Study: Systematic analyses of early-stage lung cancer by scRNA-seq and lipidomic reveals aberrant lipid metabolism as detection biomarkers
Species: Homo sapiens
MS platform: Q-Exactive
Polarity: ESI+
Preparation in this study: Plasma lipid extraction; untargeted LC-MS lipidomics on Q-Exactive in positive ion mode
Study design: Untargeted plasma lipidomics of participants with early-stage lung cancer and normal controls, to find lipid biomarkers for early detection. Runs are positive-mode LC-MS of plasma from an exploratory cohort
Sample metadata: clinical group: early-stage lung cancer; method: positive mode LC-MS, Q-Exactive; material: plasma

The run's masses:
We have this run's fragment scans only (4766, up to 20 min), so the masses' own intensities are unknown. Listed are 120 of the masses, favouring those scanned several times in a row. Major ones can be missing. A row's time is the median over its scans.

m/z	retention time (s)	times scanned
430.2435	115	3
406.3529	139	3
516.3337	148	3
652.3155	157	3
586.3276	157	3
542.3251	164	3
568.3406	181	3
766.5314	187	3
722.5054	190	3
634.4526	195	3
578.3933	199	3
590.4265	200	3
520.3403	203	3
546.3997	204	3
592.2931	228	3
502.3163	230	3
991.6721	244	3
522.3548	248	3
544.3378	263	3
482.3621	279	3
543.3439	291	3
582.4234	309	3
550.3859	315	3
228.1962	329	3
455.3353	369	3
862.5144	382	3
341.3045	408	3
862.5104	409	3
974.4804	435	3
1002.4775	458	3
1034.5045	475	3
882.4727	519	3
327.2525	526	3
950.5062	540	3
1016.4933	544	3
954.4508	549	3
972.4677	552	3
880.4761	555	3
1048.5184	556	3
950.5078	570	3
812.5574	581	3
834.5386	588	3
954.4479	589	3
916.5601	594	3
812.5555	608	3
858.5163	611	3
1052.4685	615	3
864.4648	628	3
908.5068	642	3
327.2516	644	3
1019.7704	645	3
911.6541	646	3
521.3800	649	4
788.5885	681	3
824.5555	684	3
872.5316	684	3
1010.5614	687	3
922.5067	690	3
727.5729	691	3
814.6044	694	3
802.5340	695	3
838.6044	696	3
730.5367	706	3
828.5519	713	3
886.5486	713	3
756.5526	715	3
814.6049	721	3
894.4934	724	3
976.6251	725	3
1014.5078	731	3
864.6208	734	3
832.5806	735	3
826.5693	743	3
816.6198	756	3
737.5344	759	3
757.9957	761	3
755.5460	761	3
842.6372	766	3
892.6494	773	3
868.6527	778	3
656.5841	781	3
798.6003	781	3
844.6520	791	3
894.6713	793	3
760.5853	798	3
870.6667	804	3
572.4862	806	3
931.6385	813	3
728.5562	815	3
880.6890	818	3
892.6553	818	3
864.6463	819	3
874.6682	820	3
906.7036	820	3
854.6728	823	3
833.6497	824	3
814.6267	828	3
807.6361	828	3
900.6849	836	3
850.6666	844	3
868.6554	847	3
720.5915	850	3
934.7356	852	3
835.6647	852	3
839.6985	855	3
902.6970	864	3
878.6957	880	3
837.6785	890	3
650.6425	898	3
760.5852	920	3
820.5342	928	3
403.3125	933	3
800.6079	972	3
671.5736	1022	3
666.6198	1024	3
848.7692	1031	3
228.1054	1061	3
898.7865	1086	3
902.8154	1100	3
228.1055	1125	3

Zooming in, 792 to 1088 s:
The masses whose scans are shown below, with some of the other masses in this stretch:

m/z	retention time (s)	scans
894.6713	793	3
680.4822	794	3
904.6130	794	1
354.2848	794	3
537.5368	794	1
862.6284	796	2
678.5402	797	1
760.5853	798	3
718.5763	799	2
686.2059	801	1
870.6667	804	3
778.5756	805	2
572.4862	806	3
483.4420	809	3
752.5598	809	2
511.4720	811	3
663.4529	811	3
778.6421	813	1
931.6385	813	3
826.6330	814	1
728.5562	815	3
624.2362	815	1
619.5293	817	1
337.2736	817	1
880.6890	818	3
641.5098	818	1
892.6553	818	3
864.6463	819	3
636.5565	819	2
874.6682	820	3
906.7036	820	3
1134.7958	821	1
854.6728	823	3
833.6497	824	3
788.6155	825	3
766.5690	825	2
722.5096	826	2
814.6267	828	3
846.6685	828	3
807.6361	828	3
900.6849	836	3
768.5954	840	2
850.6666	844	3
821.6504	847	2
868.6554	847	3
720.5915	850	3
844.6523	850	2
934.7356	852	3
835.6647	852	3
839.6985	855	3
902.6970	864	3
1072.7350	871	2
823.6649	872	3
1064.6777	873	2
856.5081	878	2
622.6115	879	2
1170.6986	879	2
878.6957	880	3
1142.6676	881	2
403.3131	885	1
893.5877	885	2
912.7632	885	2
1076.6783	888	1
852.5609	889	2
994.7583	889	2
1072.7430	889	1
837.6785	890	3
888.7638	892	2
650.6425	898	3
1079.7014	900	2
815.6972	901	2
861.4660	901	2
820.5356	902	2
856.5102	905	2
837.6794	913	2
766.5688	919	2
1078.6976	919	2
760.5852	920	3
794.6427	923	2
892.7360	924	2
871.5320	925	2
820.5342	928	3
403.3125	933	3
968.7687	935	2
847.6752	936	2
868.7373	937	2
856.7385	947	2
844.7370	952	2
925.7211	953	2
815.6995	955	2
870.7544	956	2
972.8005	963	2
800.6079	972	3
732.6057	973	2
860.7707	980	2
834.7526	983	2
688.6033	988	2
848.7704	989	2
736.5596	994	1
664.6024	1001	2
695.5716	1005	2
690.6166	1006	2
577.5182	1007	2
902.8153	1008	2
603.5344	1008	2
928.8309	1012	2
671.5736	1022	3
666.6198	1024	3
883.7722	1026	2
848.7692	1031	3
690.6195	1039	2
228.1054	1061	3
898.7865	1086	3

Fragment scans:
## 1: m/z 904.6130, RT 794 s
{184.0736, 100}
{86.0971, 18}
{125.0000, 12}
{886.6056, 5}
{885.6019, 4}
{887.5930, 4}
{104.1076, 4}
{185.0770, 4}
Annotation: Likely formula C51H86NO10P ([M+H]+, ion C51H87NO10P+). Estimated probability 0.72. Class: Glycerophospholipids.
Peak assignments: 86.0971 C5H12N+; 104.1076 C5H14NO+; 125.0000 C2H6O4P+; 886.6056 C51H85NO9P+ (loss of H2O)
Possible structures for C51H86NO10P [M+H]+ (probability): CCCCCCC=CCC=CCC=CCCCCCCCCC(=O)OCC(COP(=O)([O-])OCC[N+](C)(C)C)OC(=O)CCCC=CCC1C=CC(=O)C1C=CC(O)CCCCC 8%; CCCCCCC=CCC=CCC=CCCCCCCCCC(=O)OC(COC(=O)CCCC=CCC1C=CC(=O)C1C=CC(O)CCCCC)COP(=O)([O-])OCC[N+](C)(C)C 6%; something else 86%

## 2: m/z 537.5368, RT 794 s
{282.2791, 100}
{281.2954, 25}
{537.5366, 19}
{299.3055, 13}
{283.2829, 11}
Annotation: Likely N-[2-(hexadecanoylamino)ethyl]hexadecanamide, CCCCCCCCCCCCCCCC(=O)NCCNC(=O)CCCCCCCCCCCCCCC or a close isomer (C34H68N2O2, [M+H]+). Estimated probability 0.73. Class: Fatty Acyls.
Peak assignments: 281.2954 C18H37N2+; 282.2791 C18H36NO+; 299.3055 C18H39N2O+; 537.5366 precursor

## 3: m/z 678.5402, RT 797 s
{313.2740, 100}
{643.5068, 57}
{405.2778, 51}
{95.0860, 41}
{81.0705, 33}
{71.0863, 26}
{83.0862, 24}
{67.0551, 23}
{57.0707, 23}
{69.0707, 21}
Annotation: Losses from the precursor: H2O + NH3 to 643.5068. Low-mass fragments fit 95.0860 C7H11+, 83.0862 C6H11+, 81.0705 C6H9+, 71.0863 C5H11+, 69.0707 C5H9+, 67.0551 C5H7+, 57.0707 C4H9+. Candidate ion formulas, none certain: C37H77NO7P+ 0.20. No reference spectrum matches.

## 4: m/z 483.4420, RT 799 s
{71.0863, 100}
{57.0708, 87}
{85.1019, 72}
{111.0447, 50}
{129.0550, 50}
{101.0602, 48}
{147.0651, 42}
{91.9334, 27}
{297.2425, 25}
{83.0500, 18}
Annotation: Likely formula C30H58O4 ([M+H]+, ion C30H59O4+). Estimated probability 0.98. Class: Fatty Acyls.
Peak assignments: 57.0708 C4H9+; 71.0863 C5H11+; 83.0500 C5H7O+; 85.1019 C6H13+; 101.0602 C5H9O2+; 111.0447 C6H7O2+; 129.0550 C6H9O3+; 147.0651 C6H11O4+; 297.2425 C18H33O3+
Possible structures for C30H58O4 [M+H]+ (probability): bis(10-methylundecyl) hexanedioate, CC(C)CCCCCCCCCOC(=O)CCCCC(=O)OCCCCCCCCCC(C)C 24%; didodecyl hexanedioate, CCCCCCCCCCCCOC(=O)CCCCC(=O)OCCCCCCCCCCCC 9%; bis(2-ethyldecyl) hexanedioate, CCCCCCCCC(CC)COC(=O)CCCCC(=O)OCC(CC)CCCCCCCC 5%; bis(2-butyloctyl) hexanedioate, CCCCCCC(CCCC)COC(=O)CCCCC(=O)OCC(CCCC)CCCCCC 4%; something else 58%

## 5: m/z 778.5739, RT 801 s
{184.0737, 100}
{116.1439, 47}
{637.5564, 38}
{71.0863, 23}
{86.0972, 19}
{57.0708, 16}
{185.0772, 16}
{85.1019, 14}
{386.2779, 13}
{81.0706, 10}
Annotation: The ion is C45H81NO7P+. Estimated probability 0.94. Class: Glycerophospholipids. This scan alone may not settle the call.
Peak assignments: 57.0708 C4H9+; 71.0863 C5H11+; 81.0706 C6H9+; 85.1019 C6H13+; 86.0972 C5H12N+; 116.1439 C7H18N+

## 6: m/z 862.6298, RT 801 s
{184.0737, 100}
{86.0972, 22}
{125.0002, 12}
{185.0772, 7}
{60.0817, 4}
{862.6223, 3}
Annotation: Lipid: PC 42:6 (C50H88NO8P, [M+H]+). Only the total of carbons and double bonds is known.
Peak assignments: 86.0972 C5H12N+; 125.0002 C2H6O4P+

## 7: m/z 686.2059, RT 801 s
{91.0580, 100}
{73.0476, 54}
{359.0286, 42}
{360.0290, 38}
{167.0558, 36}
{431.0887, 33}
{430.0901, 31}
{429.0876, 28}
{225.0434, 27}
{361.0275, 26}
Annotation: Formula: undetermined. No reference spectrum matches.

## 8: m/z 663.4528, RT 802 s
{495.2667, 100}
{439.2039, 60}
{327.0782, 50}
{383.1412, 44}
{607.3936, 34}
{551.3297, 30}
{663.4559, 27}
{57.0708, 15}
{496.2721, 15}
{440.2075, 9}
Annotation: C42H63O4P, [M+H]+: Tris(2,4-di-tert-butylphenyl)phosphate or an isomer (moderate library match). CC(C)(C)c1ccc(OP(=O)(Oc2ccc(C(C)(C)C)cc2C(C)(C)C)Oc2ccc(C(C)(C)C)cc2C(C)(C)C)c(C(C)(C)C)c1. Class: Organic acids and derivatives / Organic phosphoric acids and derivatives.
Peak assignments: 327.0782 C18H16O4P+; 383.1412 C22H24O4P+; 439.2039 C26H32O4P+; 495.2667 C30H40O4P+; 551.3297 C34H48O4P+; 607.3936 C38H56O4P+ (loss of C4H8); 663.4559 precursor

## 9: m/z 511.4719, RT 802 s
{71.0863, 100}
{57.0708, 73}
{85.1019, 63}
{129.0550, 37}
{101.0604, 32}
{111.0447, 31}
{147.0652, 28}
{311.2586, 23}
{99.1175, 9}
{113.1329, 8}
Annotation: The ion is C32H63O4+. Estimated probability 0.99. Class: Fatty Acyls.
Peak assignments: 57.0708 C4H9+; 71.0863 C5H11+; 85.1019 C6H13+; 99.1175 C7H15+; 101.0604 C5H9O2+; 111.0447 C6H7O2+; 113.1329 C8H17+; 129.0550 C6H9O3+; 147.0652 C6H11O4+; 311.2586 C19H35O3+

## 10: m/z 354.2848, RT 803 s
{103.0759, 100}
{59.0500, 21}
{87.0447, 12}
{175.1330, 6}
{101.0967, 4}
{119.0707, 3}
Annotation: Likely formula C17H36O6 ([M+NH4]+, ion C17H40NO6+). Estimated probability 0.95. Class: Organooxygen compounds.
Peak assignments: 59.0500 C3H7O+; 87.0447 C4H7O2+; 103.0759 C5H11O2+; 175.1330 C9H19O3+
Possible structures for C17H36O6 [M+NH4]+ (probability): CCCCOCCOCCOCOCCOCCOCCCC 42%; something else 58%

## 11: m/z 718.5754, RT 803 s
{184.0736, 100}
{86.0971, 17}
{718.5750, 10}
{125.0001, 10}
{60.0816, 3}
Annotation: ether phosphatidylcholine; PC O-32:1; C40H80NO7P; [M+H]+. Only the total of carbons and double bonds is known.
Peak assignments: 86.0971 C5H12N+; 125.0001 C2H6O4P+; 718.5750 precursor

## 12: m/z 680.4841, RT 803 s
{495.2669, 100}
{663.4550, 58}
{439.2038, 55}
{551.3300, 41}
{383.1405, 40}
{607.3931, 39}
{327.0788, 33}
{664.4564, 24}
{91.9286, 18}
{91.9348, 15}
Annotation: The ion is C42H67NO4P+. Estimated probability 0.94. Class: Organic phosphoric acids and derivatives.
Peak assignments: 327.0788 C18H16O4P+; 383.1405 C22H24O4P+; 439.2038 C26H32O4P+; 495.2669 C30H40O4P+; 551.3300 C34H48O4P+; 607.3931 C38H56O4P+ (loss of C4H11N); 663.4550 C42H64O4P+ (loss of NH3)

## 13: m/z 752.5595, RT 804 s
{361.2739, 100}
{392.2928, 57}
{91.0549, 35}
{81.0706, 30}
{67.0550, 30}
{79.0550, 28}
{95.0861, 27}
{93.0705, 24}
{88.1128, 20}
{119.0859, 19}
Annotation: A weak lead: PE O-38:5, C43H78NO7P, [M+H]+. Estimated probability 0.50.
Peak assignments: 67.0550 C5H7+; 79.0550 C6H7+; 81.0706 C6H9+; 88.1128 C5H14N+; 91.0549 C7H7+; 93.0705 C7H9+; 95.0861 C7H11+; 119.0859 C9H11+; 361.2739 C23H37O3+; 392.2928 C20H43NO4P+

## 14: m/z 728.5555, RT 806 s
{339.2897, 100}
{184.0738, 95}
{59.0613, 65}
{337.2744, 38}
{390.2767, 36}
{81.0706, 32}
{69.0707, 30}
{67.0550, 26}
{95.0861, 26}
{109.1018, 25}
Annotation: The ion is C41H79NO7P+. Estimated probability 0.95. Class: Glycerophospholipids.
Peak assignments: 67.0550 C5H7+; 69.0707 C5H9+; 81.0706 C6H9+; 95.0861 C7H11+; 109.1018 C8H13+; 337.2744 C21H37O3+; 339.2897 C21H39O3+; 390.2767 C20H41NO4P+

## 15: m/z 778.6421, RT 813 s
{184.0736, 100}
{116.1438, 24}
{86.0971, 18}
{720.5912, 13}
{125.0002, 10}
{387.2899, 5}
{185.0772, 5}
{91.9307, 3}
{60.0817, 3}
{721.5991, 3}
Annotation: Low-mass fragments fit 116.1438 C7H18N+, 86.0971 C5H12N+. Formula: undetermined. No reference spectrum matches.

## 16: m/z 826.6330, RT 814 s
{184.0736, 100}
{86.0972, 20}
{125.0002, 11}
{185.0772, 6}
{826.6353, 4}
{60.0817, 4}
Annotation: Best ion formula, uncertain: C47H89NO8P+. Estimated probability 0.87. Class: Glycerophospholipids.
Peak assignments: 86.0972 C5H12N+; 125.0002 C2H6O4P+; 826.6353 precursor

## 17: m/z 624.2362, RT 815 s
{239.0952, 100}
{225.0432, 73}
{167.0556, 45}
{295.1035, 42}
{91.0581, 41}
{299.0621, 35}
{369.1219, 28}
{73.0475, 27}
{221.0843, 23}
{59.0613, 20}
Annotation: Reads as siloxane background ion. Estimated probability 0.95.

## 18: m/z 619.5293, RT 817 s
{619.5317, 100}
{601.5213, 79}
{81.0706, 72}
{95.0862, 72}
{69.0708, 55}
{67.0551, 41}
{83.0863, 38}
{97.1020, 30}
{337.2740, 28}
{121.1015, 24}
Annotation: Likely formula C39H70O5 ([M+H]+, ion C39H71O5+). Estimated probability 0.81.
Peak assignments: 67.0551 C5H7+; 69.0708 C5H9+; 81.0706 C6H9+; 83.0863 C6H11+; 95.0862 C7H11+; 97.1020 C7H13+; 121.1015 C9H13+; 337.2740 C21H37O3+; 601.5213 C39H69O4+ (loss of H2O); 619.5317 precursor

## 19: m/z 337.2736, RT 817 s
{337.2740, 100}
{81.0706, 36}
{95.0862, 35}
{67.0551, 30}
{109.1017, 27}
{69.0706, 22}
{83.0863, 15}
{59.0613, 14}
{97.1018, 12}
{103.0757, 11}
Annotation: Best ion formula, uncertain: C21H37O3+. Estimated probability 0.80.
Peak assignments: 67.0551 C5H7+; 69.0706 C5H9+; 81.0706 C6H9+; 83.0863 C6H11+; 95.0862 C7H11+; 97.1018 C7H13+; 103.0757 C5H11O2+; 109.1017 C8H13+; 337.2740 precursor

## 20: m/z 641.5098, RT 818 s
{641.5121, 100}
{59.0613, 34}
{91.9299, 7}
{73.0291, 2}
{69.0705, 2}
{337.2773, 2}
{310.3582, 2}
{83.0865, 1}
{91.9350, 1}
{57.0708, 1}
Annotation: Appears at about the same time as scan 18, and the two masses fit one molecule, C39H70O5, as [M+H]+ there and [M+Na]+ here. The ion is then C39H70NaO5+.

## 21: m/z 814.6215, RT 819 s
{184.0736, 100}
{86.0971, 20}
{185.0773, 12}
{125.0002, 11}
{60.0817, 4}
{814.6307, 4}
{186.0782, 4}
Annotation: A weak lead: PC 38:3, C46H86NO8P, [M+H]+. The selected precursor is its M+2 isotope peak. Estimated probability 0.54.

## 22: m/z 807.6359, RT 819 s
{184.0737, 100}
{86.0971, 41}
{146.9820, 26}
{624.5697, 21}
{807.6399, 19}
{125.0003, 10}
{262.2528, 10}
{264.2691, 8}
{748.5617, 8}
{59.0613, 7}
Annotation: Best ion formula, uncertain: C45H89N2NaO6P+. Estimated probability 0.77.
Peak assignments: 59.0613 C2H7N2+; 86.0971 C5H12N+; 748.5617 C42H80NNaO6P+ (loss of C3H9N); 807.6399 precursor

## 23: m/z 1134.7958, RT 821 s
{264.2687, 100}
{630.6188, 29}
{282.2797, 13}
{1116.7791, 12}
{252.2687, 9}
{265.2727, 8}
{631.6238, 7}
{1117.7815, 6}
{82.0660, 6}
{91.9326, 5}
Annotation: Likely formula C60H111NO18 ([M+H]+, ion C60H112NO18+). Estimated probability 0.99. Class: Sphingolipids.
Peak assignments: 82.0660 C5H8N+; 252.2687 C17H34N+; 264.2687 C18H34N+; 282.2797 C18H36NO+; 630.6188 C42H80NO2+; 1116.7791 C60H110NO17+ (loss of H2O)

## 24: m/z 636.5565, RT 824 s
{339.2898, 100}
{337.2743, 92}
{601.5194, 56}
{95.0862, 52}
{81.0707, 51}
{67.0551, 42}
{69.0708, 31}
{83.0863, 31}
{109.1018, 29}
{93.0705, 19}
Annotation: Elutes with scan 18, and together they fit one molecule, C39H70O5, as [M+H]+ there and [M+NH4]+ here. DG 18:1_18:2, C39H70O5, [M+NH4]+; diacylglycerol by its class-specific fragments.
Peak assignments: 67.0551 C5H7+; 69.0708 C5H9+; 81.0707 C6H9+; 83.0863 C6H11+; 93.0705 C7H9+; 95.0862 C7H11+; 109.1018 C8H13+; 337.2743 C21H37O3+; 339.2898 C21H39O3+; 601.5194 C39H69O4+ (loss of H2O + NH3)

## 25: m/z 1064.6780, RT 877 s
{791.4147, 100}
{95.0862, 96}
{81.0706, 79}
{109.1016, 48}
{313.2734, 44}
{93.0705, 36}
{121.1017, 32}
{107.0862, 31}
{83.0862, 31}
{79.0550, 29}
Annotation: Low-mass fragments fit 121.1017 C9H13+, 109.1016 C8H13+, 107.0862 C8H11+, 95.0862 C7H11+, 93.0705 C7H9+, 83.0862 C6H11+, 81.0706 C6H9+, 79.0550 C6H7+. Formula: undetermined. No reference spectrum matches.

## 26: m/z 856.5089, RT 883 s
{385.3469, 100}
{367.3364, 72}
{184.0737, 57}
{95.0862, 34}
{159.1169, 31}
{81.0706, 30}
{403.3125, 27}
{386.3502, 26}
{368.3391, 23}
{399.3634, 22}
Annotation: Low-mass fragments fit 95.0862 C7H11+, 81.0706 C6H9+. Formula: undetermined. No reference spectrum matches.

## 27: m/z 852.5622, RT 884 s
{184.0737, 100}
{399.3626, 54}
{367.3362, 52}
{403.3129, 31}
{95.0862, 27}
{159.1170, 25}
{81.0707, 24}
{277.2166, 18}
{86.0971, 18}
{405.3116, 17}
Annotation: Low-mass fragments fit 95.0862 C7H11+, 86.0971 C5H12N+, 81.0707 C6H9+. Formula: undetermined. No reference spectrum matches.

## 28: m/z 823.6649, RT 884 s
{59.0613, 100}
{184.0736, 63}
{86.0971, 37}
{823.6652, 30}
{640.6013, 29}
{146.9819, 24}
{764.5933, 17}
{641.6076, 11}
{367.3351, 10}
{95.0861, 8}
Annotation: Best ion formula, uncertain: C46H93N2NaO6P+. Estimated probability 0.66.
Peak assignments: 59.0613 C2H7N2+; 86.0971 C5H12N+; 95.0861 C7H11+; 764.5933 C43H84NNaO6P+ (loss of C3H9N); 823.6652 precursor

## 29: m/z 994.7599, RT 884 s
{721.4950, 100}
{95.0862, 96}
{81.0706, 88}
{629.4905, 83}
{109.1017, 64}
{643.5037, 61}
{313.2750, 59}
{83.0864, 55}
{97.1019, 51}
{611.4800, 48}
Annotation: Low-mass fragments fit 109.1017 C8H13+, 97.1019 C7H13+, 95.0862 C7H11+, 83.0864 C6H11+, 81.0706 C6H9+. Formula: undetermined. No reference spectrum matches.

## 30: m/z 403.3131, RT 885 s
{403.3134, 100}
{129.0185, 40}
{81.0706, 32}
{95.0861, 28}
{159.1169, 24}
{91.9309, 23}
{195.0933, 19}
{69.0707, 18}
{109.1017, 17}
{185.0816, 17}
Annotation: Low-mass fragments fit 109.1017 C8H13+, 95.0861 C7H11+, 81.0706 C6H9+, 69.0707 C5H9+. Formula: undetermined. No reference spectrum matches.

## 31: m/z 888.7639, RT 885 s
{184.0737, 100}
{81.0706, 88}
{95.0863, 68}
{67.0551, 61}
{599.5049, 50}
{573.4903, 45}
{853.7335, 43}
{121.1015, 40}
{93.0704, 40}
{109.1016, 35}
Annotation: Losses from the precursor: H2O + NH3 to 853.7335. Low-mass fragments fit 121.1015 C9H13+, 109.1016 C8H13+, 95.0863 C7H11+, 93.0704 C7H9+, 81.0706 C6H9+, 67.0551 C5H7+. Formula: undetermined. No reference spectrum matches.

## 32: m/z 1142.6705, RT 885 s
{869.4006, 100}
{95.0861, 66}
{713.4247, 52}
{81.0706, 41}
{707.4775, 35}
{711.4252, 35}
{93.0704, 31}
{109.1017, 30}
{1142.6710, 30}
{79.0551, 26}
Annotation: Low-mass fragments fit 109.1017 C8H13+, 95.0861 C7H11+, 93.0704 C7H9+, 81.0706 C6H9+, 79.0551 C6H7+. Formula: undetermined. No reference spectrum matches.

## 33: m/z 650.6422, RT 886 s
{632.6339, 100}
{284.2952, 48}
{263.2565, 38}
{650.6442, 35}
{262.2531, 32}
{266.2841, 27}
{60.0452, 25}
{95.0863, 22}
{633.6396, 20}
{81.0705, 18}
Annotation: Likely formula C42H83NO3 ([M+H]+, ion C42H84NO3+). Estimated probability 0.98. Class: Sphingolipids.
Peak assignments: 60.0452 C2H6NO+; 81.0705 C6H9+; 95.0863 C7H11+; 262.2531 C18H32N+; 266.2841 C18H36N+; 284.2952 C18H38NO+; 632.6339 C42H82NO2+ (loss of H2O); 650.6442 precursor

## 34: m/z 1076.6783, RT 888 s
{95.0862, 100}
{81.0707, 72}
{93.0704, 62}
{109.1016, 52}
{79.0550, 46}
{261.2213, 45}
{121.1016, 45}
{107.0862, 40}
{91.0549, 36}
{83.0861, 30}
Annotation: Low-mass fragments fit 121.1016 C9H13+, 109.1016 C8H13+, 107.0862 C8H11+, 95.0862 C7H11+, 93.0704 C7H9+, 91.0549 C7H7+, 83.0861 C6H11+, 81.0707 C6H9+, 79.0550 C6H7+. Formula: undetermined. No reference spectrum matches.

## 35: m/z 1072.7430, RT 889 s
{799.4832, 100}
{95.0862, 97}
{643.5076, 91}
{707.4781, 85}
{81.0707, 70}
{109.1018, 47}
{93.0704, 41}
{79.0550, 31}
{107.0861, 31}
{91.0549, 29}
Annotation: Low-mass fragments fit 109.1018 C8H13+, 107.0861 C8H11+, 95.0862 C7H11+, 93.0704 C7H9+, 91.0549 C7H7+, 81.0707 C6H9+, 79.0550 C6H7+. Formula: undetermined. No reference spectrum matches.

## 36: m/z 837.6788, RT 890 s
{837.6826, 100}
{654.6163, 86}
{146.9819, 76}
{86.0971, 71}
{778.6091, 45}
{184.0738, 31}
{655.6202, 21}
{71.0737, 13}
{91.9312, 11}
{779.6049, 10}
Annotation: Likely formula C47H95N2O6P ([M+Na]+, ion C47H95N2NaO6P+). Estimated probability 0.88. Class: Sphingolipids.
Peak assignments: 86.0971 C5H12N+; 778.6091 C44H86NNaO6P+ (loss of C3H9N); 779.6049 C43H85N2NaO6P+ (loss of C4H10); 837.6826 precursor

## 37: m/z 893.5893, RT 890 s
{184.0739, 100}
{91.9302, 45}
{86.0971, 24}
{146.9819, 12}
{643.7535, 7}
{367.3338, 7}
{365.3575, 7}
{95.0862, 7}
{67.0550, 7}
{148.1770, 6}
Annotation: Low-mass fragments fit 95.0862 C7H11+, 86.0971 C5H12N+, 67.0550 C5H7+. Formula: undetermined. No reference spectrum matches.

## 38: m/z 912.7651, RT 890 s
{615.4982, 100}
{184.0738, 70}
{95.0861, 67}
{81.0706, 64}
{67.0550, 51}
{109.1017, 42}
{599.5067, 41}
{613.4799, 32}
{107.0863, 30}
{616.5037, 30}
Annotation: Low-mass fragments fit 109.1017 C8H13+, 107.0863 C8H11+, 95.0861 C7H11+, 81.0706 C6H9+, 67.0550 C5H7+. Formula: undetermined. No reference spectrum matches.

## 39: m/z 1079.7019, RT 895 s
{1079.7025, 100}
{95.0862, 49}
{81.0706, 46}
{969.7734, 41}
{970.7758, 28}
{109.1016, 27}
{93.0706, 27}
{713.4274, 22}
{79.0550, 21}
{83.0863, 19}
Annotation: Low-mass fragments fit 109.1016 C8H13+, 95.0862 C7H11+, 93.0706 C7H9+, 83.0863 C6H11+, 81.0706 C6H9+, 79.0550 C6H7+. Formula: undetermined. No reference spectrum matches.

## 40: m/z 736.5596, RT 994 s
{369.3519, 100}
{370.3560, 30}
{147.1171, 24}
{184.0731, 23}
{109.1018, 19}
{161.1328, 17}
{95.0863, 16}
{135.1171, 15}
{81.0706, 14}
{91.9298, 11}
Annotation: Low-mass fragments fit 161.1328 C12H17+, 147.1171 C11H15+, 135.1171 C10H15+, 109.1018 C8H13+, 95.0863 C7H11+, 81.0706 C6H9+. Formula: undetermined. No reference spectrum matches.

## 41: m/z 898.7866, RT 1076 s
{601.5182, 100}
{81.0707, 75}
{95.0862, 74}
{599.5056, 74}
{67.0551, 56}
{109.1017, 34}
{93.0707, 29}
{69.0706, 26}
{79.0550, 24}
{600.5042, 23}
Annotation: Best ion formula, uncertain: C55H105NNaO6+. This ion alone may not settle the call. Estimated probability 0.82.
Peak assignments: 67.0551 C5H7+; 69.0706 C5H9+; 79.0550 C6H7+; 81.0707 C6H9+; 93.0707 C7H9+; 95.0862 C7H11+; 109.1017 C8H13+; 599.5056 C37H68NaO4+

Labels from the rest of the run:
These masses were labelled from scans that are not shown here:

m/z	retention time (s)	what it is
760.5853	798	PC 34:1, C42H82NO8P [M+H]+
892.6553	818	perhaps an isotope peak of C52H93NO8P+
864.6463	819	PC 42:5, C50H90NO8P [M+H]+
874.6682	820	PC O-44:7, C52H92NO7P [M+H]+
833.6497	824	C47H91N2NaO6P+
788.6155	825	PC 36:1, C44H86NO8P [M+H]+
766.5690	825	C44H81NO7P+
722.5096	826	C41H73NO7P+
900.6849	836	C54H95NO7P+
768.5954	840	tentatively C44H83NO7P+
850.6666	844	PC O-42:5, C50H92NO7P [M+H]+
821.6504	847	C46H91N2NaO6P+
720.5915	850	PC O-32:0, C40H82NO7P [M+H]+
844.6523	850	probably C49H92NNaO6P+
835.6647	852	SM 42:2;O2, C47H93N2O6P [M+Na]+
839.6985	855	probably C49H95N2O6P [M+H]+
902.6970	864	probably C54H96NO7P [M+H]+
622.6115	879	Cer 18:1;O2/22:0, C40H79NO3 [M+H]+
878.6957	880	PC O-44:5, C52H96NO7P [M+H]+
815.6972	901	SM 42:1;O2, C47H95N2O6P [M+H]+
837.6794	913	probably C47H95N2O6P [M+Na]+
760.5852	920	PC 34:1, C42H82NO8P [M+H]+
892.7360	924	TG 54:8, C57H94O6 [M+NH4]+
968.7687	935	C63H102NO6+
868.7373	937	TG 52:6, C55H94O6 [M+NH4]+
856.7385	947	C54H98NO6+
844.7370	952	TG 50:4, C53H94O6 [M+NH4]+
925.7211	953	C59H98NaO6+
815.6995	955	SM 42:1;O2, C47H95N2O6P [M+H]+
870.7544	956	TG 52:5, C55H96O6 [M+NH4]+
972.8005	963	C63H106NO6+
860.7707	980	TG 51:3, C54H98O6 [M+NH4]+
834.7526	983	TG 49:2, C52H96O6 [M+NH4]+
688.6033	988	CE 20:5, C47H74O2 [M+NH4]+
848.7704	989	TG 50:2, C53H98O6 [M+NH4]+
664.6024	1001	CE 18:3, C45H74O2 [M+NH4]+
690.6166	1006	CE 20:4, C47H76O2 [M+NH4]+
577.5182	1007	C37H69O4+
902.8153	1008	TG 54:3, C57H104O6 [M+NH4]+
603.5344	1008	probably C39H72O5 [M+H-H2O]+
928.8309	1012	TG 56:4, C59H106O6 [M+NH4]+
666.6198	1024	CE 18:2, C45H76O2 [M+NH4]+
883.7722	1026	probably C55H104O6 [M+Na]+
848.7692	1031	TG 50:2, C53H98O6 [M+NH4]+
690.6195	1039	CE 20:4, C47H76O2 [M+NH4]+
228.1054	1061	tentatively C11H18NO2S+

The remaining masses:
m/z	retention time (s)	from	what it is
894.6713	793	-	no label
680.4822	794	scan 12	C42H67NO4P+
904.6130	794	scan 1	probably C51H86NO10P [M+H]+
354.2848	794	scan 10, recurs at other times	probably C17H36O6 [M+NH4]+ (perhaps background, or a peak's tail)
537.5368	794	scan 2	likely N-[2-(hexadecanoylamino)ethyl]hexadecanamide or an isomer, C34H68N2O2 [M+H]+, usually a lab contaminant
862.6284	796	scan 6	PC 42:6, C50H88NO8P [M+H]+
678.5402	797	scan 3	no label
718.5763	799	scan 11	PC O-32:1, C40H80NO7P [M+H]+
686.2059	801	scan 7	no label
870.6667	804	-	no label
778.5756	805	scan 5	probably C45H81NO7P+
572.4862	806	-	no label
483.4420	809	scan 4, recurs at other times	probably C30H58O4 [M+H]+ (perhaps background, or a peak's tail)
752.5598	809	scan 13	tentatively PE O-38:5, C43H78NO7P [M+H]+
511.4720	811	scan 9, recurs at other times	C32H63O4+ (perhaps background, or a peak's tail)
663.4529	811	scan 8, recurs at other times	tentatively Tris(2,4-di-tert-butylphenyl)phosphate or an isomer, C42H63O4P [M+H]+, usually a lab contaminant (perhaps background, or a peak's tail)
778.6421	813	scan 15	no label
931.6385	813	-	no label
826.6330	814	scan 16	tentatively C47H89NO8P+
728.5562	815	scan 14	C41H79NO7P+
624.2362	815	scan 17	probably a siloxane background ion
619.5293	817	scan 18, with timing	probably [M+H]+ of the molecule that gives 636.5565 (DG 18:1_18:2)
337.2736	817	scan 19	tentatively C21H37O3+
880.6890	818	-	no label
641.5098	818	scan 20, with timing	probably [M+Na]+ of the molecule that gives 636.5565 (DG 18:1_18:2)
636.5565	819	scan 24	DG 18:1_18:2, C39H70O5 [M+NH4]+
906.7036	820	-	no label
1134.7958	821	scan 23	probably C60H111NO18 [M+H]+
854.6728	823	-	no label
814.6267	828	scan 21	perhaps an isotope peak of C46H87NO8P+
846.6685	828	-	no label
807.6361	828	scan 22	tentatively C45H89N2NaO6P+
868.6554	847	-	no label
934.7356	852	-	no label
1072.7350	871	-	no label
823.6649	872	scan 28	tentatively C46H93N2NaO6P+
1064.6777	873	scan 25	no label
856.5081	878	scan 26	no label
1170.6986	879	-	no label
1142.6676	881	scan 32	no label
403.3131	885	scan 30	no label
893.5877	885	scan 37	no label
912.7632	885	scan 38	no label
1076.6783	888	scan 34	no label
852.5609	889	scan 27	no label
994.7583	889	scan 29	no label
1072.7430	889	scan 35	no label
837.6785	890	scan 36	probably C47H95N2O6P [M+Na]+
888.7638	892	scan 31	no label
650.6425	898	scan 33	probably C42H83NO3 [M+H]+
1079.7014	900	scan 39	no label
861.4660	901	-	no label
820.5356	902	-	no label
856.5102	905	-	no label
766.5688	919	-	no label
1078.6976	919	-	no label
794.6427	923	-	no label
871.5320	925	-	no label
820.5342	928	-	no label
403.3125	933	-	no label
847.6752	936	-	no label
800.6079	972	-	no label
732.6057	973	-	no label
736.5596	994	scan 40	no label
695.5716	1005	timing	probably [M+Na]+ of the molecule that gives 690.6166 (CE 20:4)
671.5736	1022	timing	probably [M+Na]+ of the molecule that gives 666.6198 (CE 18:2)
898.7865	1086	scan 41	tentatively C55H105NNaO6+

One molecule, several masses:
- At 819 s, 3 masses probably come from one molecule, DG 18:1_18:2 (C39H70O5): 636.5565 [M+NH4]+, 619.5293 [M+H]+ and 641.5098 [M+Na]+.
- At 1006 s, 2 masses probably come from one molecule, CE 20:4 (C47H76O2): 690.6166 [M+NH4]+ and 695.5716 [M+Na]+.
- At 1024 s, 2 masses probably come from one molecule, CE 18:2 (C45H76O2): 666.6198 [M+NH4]+ and 671.5736 [M+Na]+.